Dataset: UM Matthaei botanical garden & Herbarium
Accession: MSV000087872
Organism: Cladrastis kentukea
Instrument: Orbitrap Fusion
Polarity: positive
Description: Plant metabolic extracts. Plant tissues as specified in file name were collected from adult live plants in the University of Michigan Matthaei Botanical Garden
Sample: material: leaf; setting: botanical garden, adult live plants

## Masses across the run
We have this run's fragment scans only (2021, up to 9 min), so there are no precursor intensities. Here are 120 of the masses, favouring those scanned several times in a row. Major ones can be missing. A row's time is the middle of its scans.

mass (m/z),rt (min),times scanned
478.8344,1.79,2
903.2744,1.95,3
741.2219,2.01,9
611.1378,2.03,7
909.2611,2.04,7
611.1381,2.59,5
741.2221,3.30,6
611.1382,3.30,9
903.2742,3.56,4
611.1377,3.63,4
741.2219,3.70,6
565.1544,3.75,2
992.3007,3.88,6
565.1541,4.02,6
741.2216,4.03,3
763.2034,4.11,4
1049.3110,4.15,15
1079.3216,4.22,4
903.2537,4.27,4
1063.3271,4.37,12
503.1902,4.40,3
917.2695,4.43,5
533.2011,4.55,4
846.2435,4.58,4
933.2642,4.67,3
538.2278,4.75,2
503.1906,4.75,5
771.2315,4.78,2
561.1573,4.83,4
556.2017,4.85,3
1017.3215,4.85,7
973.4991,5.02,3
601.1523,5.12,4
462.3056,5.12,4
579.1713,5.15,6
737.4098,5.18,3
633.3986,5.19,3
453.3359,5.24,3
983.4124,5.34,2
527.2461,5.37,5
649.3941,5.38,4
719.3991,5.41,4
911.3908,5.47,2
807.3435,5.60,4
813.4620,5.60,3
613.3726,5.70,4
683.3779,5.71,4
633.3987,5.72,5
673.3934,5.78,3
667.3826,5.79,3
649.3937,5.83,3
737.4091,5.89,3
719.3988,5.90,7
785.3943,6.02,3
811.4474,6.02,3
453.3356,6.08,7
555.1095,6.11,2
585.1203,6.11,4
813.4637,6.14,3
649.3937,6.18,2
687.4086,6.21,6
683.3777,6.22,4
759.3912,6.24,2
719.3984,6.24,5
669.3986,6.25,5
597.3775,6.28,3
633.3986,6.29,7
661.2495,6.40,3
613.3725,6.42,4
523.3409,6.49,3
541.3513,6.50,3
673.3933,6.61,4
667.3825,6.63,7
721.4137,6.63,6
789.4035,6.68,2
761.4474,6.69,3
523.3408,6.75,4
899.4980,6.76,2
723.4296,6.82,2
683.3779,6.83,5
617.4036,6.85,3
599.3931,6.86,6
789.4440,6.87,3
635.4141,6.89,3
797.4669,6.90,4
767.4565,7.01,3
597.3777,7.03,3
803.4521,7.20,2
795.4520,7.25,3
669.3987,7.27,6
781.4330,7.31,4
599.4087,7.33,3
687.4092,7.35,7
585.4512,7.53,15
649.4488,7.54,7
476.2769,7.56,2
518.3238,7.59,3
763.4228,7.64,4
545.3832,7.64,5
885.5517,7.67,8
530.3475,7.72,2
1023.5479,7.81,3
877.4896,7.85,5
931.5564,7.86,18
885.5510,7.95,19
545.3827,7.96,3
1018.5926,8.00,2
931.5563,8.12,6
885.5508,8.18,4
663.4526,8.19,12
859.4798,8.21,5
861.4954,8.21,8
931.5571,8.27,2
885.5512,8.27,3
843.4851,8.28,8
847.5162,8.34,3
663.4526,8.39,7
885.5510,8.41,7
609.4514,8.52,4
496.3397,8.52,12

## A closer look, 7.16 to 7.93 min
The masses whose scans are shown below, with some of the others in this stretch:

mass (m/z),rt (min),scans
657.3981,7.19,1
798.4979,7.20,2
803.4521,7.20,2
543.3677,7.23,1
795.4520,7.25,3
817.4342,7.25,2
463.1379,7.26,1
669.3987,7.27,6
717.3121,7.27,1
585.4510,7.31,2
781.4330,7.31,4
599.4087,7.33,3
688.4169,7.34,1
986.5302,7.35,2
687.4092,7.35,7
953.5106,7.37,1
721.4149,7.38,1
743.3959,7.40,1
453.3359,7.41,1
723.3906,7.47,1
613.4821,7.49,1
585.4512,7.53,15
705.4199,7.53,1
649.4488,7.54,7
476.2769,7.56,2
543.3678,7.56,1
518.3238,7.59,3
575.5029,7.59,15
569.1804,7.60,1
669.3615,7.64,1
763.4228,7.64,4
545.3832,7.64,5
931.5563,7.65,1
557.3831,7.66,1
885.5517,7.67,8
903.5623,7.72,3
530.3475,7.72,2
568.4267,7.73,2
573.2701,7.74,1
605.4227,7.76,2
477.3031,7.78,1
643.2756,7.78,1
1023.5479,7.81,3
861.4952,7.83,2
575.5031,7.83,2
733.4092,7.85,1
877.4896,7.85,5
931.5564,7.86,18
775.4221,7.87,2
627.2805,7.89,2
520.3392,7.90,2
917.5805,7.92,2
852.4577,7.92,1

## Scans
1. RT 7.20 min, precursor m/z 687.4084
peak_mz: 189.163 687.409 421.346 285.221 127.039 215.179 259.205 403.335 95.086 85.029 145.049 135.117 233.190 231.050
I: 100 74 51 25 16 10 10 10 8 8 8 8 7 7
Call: Fragments: 421.346 C30H45O+, 285.221 C20H29O+, 259.205 C18H27O+, 215.179 C16H23+, 189.163 C14H21+, 127.039 C6H7O3+. Ion formula probably C39H59O10+. Estimated probability 0.81.

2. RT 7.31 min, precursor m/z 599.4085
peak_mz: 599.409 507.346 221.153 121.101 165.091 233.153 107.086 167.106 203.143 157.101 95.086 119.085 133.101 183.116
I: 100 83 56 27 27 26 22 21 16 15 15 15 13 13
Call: Assigned ions: 507.346 C33H47O4+, 221.153 C14H21O2+. The ion is C40H55O4+. Estimated probability 0.99. Likely class: Prenol lipids.

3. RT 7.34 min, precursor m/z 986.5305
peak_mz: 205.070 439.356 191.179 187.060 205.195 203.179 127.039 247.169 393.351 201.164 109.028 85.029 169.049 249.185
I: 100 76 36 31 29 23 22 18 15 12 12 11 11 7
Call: Assigned product ions: 439.356 C30H47O2+, 205.195 C15H25+, 205.070 C8H13O6+, 203.179 C15H23+, 191.179 C14H23+, 187.060 C8H11O5+. Ion C49H80NO19+, likely [M+NH4]+ of C49H76O19; structure open. Estimated probability 0.97. Likely class: Prenol lipids.

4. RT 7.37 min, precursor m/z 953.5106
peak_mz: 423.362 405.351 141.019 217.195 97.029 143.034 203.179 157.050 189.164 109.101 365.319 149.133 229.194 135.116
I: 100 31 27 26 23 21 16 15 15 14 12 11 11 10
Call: Assigned ions: 423.362 C30H47O+, 405.351 C30H45+, 217.195 C16H25+, 143.034 C6H7O4+, 141.019 C6H5O4+, 97.029 C5H5O2+. The ion is C49H77O18+. Estimated probability 0.91.

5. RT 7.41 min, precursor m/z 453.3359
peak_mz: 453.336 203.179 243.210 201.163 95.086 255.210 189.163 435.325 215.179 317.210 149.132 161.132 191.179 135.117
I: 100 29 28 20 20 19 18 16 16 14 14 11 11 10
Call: Peaks explained: 203.179 C15H23+, 201.163 C15H21+, 189.163 C14H21+, 95.086 C7H11+. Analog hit: Betulonic acid | C=C(C)C1CCC2(C(=O)O)CCC3(C)C(CCC4C5(C)CCC(=O)C(C)(C)C5CCC43C)C12 | [M+H-H2O]+ | delta +15.9949 | +O. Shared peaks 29, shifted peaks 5. That gives C30H45O3+. The formula is firmer than the structure.

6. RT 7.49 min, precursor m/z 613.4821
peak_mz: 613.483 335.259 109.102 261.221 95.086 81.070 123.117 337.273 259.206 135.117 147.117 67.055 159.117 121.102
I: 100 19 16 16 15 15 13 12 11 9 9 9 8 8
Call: Fragments: 335.259 C21H35O3+, 109.102 C8H13+. Ion C39H65O5+, likely [M+H]+ of C39H64O5; structure open. Estimated probability 0.96. Likely class: Glycerolipids.

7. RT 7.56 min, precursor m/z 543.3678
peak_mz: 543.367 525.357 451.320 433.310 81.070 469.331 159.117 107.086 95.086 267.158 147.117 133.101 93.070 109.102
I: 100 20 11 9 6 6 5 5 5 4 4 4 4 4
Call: Assigned ions: 525.357 C33H49O5+, 451.320 C30H43O3+. The ion is C33H51O6+. Estimated probability 0.98.

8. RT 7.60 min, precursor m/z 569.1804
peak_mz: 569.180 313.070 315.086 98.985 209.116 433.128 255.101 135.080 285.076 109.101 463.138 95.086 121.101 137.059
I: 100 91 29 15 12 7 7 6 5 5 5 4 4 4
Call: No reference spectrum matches. No formula scored well. Low-mass fragments fit 135.080 C9H11O+, 109.101 C8H13+.

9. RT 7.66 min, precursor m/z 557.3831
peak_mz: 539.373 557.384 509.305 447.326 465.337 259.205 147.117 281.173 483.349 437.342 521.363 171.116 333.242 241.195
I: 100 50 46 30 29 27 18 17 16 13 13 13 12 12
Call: Fragment formulas: 539.373 C34H51O5+, 465.337 C31H45O3+, 447.326 C31H43O2+, 259.205 C18H27O+. The ion is C34H53O6+. Estimated probability 0.98.

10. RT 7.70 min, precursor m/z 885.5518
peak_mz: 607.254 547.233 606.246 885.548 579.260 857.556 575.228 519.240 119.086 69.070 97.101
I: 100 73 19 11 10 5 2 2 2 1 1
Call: Fragment formulas: 607.254 C35H35N4O6+, 547.233 C33H31N4O4+. Tentatively Pheophytin-b, C=Cc1c(C)c2cc3nc(c4c5[nH]c(cc6nc(cc1[nH]2)C(C=O)=C6CC)c(C)c5C(=O)C4C(=O)OC)C(CCC(=O)OCC=C(C)CCCC(C)CCCC(C)CCCC(C)C)C3C or a related isomer (C55H72N4O6, [M+H]+). Estimated probability 0.67. Likely class: Tetrapyrroles and derivatives.

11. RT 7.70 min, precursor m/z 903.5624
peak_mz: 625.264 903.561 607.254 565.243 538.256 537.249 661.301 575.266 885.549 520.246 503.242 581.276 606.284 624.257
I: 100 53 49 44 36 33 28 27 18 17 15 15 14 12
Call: Assigned ions: 661.301 C39H41N4O6+, 625.264 C35H37N4O7+, 607.254 C35H35N4O6+, 575.266 C35H35N4O4+, 565.243 C33H33N4O5+, 537.249 C32H33N4O4+. Tentatively C=Cc1c(C)c2cc3nc(c4c5nc(cc6[nH]c(cc1[nH]2)c(C)c6CC)C(C)=C5C(=O)OC4(O)C(=O)OC)C(CCC(=O)OCC=C(C)CCCC(C)CCCC(C)CCCC(C)C)C3C or a related isomer (C55H74N4O7, [M+H]+). Estimated probability 0.59.

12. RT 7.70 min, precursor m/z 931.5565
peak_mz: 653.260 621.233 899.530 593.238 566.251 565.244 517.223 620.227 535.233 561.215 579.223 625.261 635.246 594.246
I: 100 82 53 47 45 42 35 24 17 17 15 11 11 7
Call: Fragment formulas: 899.530 C55H71N4O7+, 653.260 C36H37N4O8+, 621.233 C35H33N4O7+, 593.238 C34H33N4O6+, 566.251 C30H36N3O8+, 565.244 C33H33N4O5+. Ion formula probably C56H75N4O8+. Estimated probability 0.54.
Candidates for C56H74N4O8 [M+H]+, with the chance of each: C=CC1=C(C)C2=NC1=CC1=NC(=C(CC)C1=CO)C=C1N=C3C(=C1C)C(=O)OC(OC)(C(=O)OC)C3=C1NC(=C2)C(C)C1CCC(=O)OCC=C(C)CCCC(C)CCCC(C)CCCC(C)C 0.16; C=CC1=C(C)C2=NC1=CC1=NC(=C(CC)C1=CO)C=C1N=C(C(C(=O)OC)=C1C)C(C(=O)C(=O)OC)=C1NC(=C2)C(C)C1CCC(=O)OCC=C(C)CCCC(C)CCCC(C)CCCC(C)C 0.13; none of these 0.71

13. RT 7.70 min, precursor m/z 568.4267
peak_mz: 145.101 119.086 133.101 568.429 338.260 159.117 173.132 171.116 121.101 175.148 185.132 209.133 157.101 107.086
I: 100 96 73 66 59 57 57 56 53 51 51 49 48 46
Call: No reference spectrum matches. Formula candidates: C36H59NO2P+ 0.16. Low-mass fragments fit 173.132 C13H17+, 159.117 C12H15+, 145.101 C11H13+, 133.101 C10H13+, 119.086 C9H11+.

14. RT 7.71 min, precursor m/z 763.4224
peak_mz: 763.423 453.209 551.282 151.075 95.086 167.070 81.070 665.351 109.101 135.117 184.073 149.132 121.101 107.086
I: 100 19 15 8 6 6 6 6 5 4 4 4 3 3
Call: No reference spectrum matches. No formula scored well. Low-mass fragments fit 149.132 C11H17+, 135.117 C10H15+, 109.101 C8H13+, 95.086 C7H11+, 81.070 C6H9+.

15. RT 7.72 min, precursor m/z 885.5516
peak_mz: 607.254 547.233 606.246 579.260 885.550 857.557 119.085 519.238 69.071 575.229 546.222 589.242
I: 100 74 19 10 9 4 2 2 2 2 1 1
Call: Assigned ions: 607.254 C35H35N4O6+, 579.260 C34H35N4O5+, 547.233 C33H31N4O4+. Tentatively Pheophytin-b, C=Cc1c(C)c2cc3nc(c4c5[nH]c(cc6nc(cc1[nH]2)C(C=O)=C6CC)c(C)c5C(=O)C4C(=O)OC)C(CCC(=O)OCC=C(C)CCCC(C)CCCC(C)CCCC(C)C)C3C or a related isomer (C55H72N4O6, [M+H]+). Estimated probability 0.67. Likely class: Tetrapyrroles and derivatives.

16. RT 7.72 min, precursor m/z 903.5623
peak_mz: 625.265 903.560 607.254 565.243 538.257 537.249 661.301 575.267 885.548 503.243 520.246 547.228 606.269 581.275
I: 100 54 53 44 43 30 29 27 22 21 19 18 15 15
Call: Fragments: 625.265 C35H37N4O7+, 607.254 C35H35N4O6+, 565.243 C33H33N4O5+, 538.257 C34H36NO5+. Tentatively C=Cc1c(C)c2cc3nc(c4c5nc(cc6[nH]c(cc1[nH]2)c(C)c6CC)C(C)=C5C(=O)OC4(O)C(=O)OC)C(CCC(=O)OCC=C(C)CCCC(C)CCCC(C)CCCC(C)C)C3C or a related isomer (C55H74N4O7, [M+H]+). Estimated probability 0.59.

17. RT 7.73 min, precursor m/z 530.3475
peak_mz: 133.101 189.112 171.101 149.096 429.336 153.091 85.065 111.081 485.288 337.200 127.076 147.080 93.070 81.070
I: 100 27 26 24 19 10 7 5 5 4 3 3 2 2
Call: Fragments: 429.336 C28H45O3+, 189.112 C9H17O4+, 171.101 C9H15O3+, 153.091 C9H13O2+, 149.096 C10H13O+, 133.101 C10H13+. Ion C31H48NO6+, likely [M+NH4]+ of C31H44O6; structure open. Estimated probability 0.89. Likely class: Benzene and substituted derivatives.

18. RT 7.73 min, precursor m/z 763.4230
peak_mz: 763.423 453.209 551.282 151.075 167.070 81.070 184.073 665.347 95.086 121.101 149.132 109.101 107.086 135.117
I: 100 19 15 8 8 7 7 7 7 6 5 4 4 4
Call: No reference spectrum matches. No formula scored well. Low-mass fragments fit 149.132 C11H17+, 109.101 C8H13+, 107.086 C8H11+, 95.086 C7H11+, 81.070 C6H9+.

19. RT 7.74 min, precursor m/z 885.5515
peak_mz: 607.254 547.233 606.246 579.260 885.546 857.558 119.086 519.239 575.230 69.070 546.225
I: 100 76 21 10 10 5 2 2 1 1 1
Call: Peaks explained: 607.254 C35H35N4O6+, 579.260 C34H35N4O5+, 547.233 C33H31N4O4+. Tentatively Pheophytin-b, C=Cc1c(C)c2cc3nc(c4c5[nH]c(cc6nc(cc1[nH]2)C(C=O)=C6CC)c(C)c5C(=O)C4C(=O)OC)C(CCC(=O)OCC=C(C)CCCC(C)CCCC(C)CCCC(C)C)C3C or a related isomer (C55H72N4O6, [M+H]+). Estimated probability 0.67. Likely class: Tetrapyrroles and derivatives.

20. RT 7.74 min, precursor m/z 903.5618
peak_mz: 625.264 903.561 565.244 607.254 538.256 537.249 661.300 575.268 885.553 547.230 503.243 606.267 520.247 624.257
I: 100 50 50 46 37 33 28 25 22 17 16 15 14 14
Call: Peaks explained: 885.553 C55H73N4O6+, 661.300 C39H41N4O6+, 625.264 C35H37N4O7+, 607.254 C35H35N4O6+, 565.244 C33H33N4O5+, 537.249 C32H33N4O4+. Tentatively C=Cc1c(C)c2cc3nc(c4c5nc(cc6[nH]c(cc1[nH]2)c(C)c6CC)C(C)=C5C(=O)OC4(O)C(=O)OC)C(CCC(=O)OCC=C(C)CCCC(C)CCCC(C)CCCC(C)C)C3C or a related isomer (C55H74N4O7, [M+H]+). Estimated probability 0.59.

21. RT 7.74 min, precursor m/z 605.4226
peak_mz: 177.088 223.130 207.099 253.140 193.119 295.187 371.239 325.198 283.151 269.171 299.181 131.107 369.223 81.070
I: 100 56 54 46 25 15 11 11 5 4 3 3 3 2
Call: Tentatively Polidocanol, CCCCCCCCCCCCOCCOCCOCCOCCOCCOCCOCCOCCOCCO or a related isomer (C30H62O10, [M+Na]+). This ion alone may not settle the call. Estimated probability 0.69.

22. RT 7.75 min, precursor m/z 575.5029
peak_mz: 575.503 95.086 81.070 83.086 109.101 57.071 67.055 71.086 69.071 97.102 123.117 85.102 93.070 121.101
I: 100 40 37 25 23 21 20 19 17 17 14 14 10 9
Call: Peaks explained: 95.086 C7H11+, 83.086 C6H11+, 81.070 C6H9+. Ion C37H67O4+, likely [M+H-H2O]+ of C37H68O5; structure open. Estimated probability 0.75.

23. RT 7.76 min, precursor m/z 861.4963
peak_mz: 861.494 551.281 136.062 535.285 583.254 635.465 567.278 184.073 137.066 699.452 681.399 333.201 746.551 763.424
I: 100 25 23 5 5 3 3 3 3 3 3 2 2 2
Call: Ion formula probably C45H74NaO14+. A better scan would help confirm this. Estimated probability 0.72.

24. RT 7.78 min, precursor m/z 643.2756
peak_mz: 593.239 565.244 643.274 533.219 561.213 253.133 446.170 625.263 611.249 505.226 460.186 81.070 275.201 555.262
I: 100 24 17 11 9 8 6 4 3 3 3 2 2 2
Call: Peaks explained: 625.263 C35H37N4O7+, 593.239 C34H33N4O6+, 565.244 C33H33N4O5+, 561.213 C33H29N4O5+, 446.170 C25H24N3O5+, 253.133 C16H17N2O+. Ion C35H39N4O8+, likely [M+H]+ of C35H38N4O8; structure open. Estimated probability 0.97. Likely class: Tetrapyrroles and derivatives.

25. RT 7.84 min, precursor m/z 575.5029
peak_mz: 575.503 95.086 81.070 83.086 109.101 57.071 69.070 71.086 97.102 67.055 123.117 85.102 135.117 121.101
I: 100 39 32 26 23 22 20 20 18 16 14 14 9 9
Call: Fragments: 109.101 C8H13+, 95.086 C7H11+, 83.086 C6H11+, 81.070 C6H9+. Ion C37H67O4+, likely [M+H-H2O]+ of C37H68O5; structure open. Estimated probability 0.75.

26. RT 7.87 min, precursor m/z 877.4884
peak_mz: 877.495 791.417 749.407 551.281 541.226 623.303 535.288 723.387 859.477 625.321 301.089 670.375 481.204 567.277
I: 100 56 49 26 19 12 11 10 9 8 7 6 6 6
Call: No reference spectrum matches. No formula scored well. Losses from the precursor: H2O to 859.477.

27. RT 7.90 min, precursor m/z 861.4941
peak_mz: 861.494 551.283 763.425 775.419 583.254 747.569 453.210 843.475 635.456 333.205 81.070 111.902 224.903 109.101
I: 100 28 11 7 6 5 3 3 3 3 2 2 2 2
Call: Ion formula probably C45H74NaO14+. A better scan would help confirm this. Estimated probability 0.72.

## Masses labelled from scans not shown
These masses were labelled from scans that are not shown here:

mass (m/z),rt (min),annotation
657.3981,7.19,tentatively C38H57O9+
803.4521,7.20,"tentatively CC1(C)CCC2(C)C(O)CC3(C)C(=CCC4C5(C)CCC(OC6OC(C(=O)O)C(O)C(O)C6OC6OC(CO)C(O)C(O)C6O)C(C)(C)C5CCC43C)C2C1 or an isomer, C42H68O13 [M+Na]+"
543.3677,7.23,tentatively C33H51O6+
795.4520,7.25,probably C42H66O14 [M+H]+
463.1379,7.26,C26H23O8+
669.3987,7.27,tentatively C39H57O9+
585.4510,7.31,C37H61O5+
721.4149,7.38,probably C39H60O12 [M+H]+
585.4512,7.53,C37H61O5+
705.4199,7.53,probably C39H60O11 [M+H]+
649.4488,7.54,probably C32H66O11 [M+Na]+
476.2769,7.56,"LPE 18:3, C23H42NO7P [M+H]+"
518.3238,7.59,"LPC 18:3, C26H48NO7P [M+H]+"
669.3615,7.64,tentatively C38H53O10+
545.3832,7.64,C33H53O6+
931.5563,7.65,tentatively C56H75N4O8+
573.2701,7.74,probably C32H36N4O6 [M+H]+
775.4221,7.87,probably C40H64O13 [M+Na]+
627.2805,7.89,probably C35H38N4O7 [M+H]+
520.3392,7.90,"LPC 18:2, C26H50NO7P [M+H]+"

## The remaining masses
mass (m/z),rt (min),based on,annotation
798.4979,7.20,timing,probably [M+NH4]+ of the molecule that gives 803.4521 (C42H68O13)
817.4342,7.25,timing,probably [M+Na]+ of the molecule that gives 795.4520 (C42H66O14)
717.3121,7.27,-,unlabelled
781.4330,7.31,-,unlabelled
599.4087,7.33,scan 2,C40H55O4+
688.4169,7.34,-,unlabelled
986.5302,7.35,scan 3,probably C49H76O19 [M+NH4]+
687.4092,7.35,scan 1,tentatively C39H59O10+
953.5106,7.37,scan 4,C49H77O18+
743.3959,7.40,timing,probably [M+Na]+ of the molecule that gives 721.4149 (C39H60O12)
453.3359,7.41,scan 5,C30H45O3+
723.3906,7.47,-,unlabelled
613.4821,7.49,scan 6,probably C39H64O5 [M+H]+
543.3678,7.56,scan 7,C33H51O6+
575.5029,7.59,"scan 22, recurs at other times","probably C37H68O5 [M+H-H2O]+ (perhaps background, or a peak's tail)"
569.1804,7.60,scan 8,unlabelled
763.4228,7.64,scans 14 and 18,unlabelled
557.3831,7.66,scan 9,C34H53O6+
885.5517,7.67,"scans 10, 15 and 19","tentatively Pheophytin-b or an isomer, C55H72N4O6 [M+H]+"
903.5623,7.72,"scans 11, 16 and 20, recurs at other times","tentatively C=Cc1c(C)c2cc3nc(c4c5nc(cc6[nH]c(cc1[nH]2)c(C)c6CC)C(C)=C5C(=O)OC4(O)C(=O)OC)C(CCC(=O)OCC=C(C)CCCC(C)CCCC(C)CCCC(C)C)C3C or an isomer, C55H74N4O7 [M+H]+ (perhaps background, or a peak's tail)"
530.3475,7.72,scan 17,probably C31H44O6 [M+NH4]+
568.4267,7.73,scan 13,unlabelled
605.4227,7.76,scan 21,"tentatively Polidocanol or an isomer, C30H62O10 [M+Na]+, usually a lab contaminant"
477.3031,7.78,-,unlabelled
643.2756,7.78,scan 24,probably C35H38N4O8 [M+H]+
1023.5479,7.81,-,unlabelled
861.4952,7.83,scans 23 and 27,tentatively C45H74NaO14+
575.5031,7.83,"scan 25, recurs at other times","probably C37H68O5 [M+H-H2O]+ (perhaps background, or a peak's tail)"
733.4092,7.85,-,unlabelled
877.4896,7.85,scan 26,unlabelled
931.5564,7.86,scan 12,tentatively C56H75N4O8+
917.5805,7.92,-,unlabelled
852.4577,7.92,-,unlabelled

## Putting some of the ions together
- At 7.20 min, 2 masses probably come from one molecule, tentatively CC1(C)CCC2(C)C(O)CC3(C)C(=CCC4C5(C)CCC(OC6OC(C(=O)O)C(O)C(O)C6OC6OC(CO)C(O)C(O)C6O)C(C)(C)C5CCC43C)C2C1 or an isomer (C42H68O13): 803.4521 [M+Na]+ and 798.4979 [M+NH4]+.
- At 7.25 min, 2 masses probably come from one molecule, C42H66O14: 795.4520 [M+H]+ and 817.4342 [M+Na]+.
- At 7.38 min, 2 masses probably come from one molecule, C39H60O12: 721.4149 [M+H]+ and 743.3959 [M+Na]+.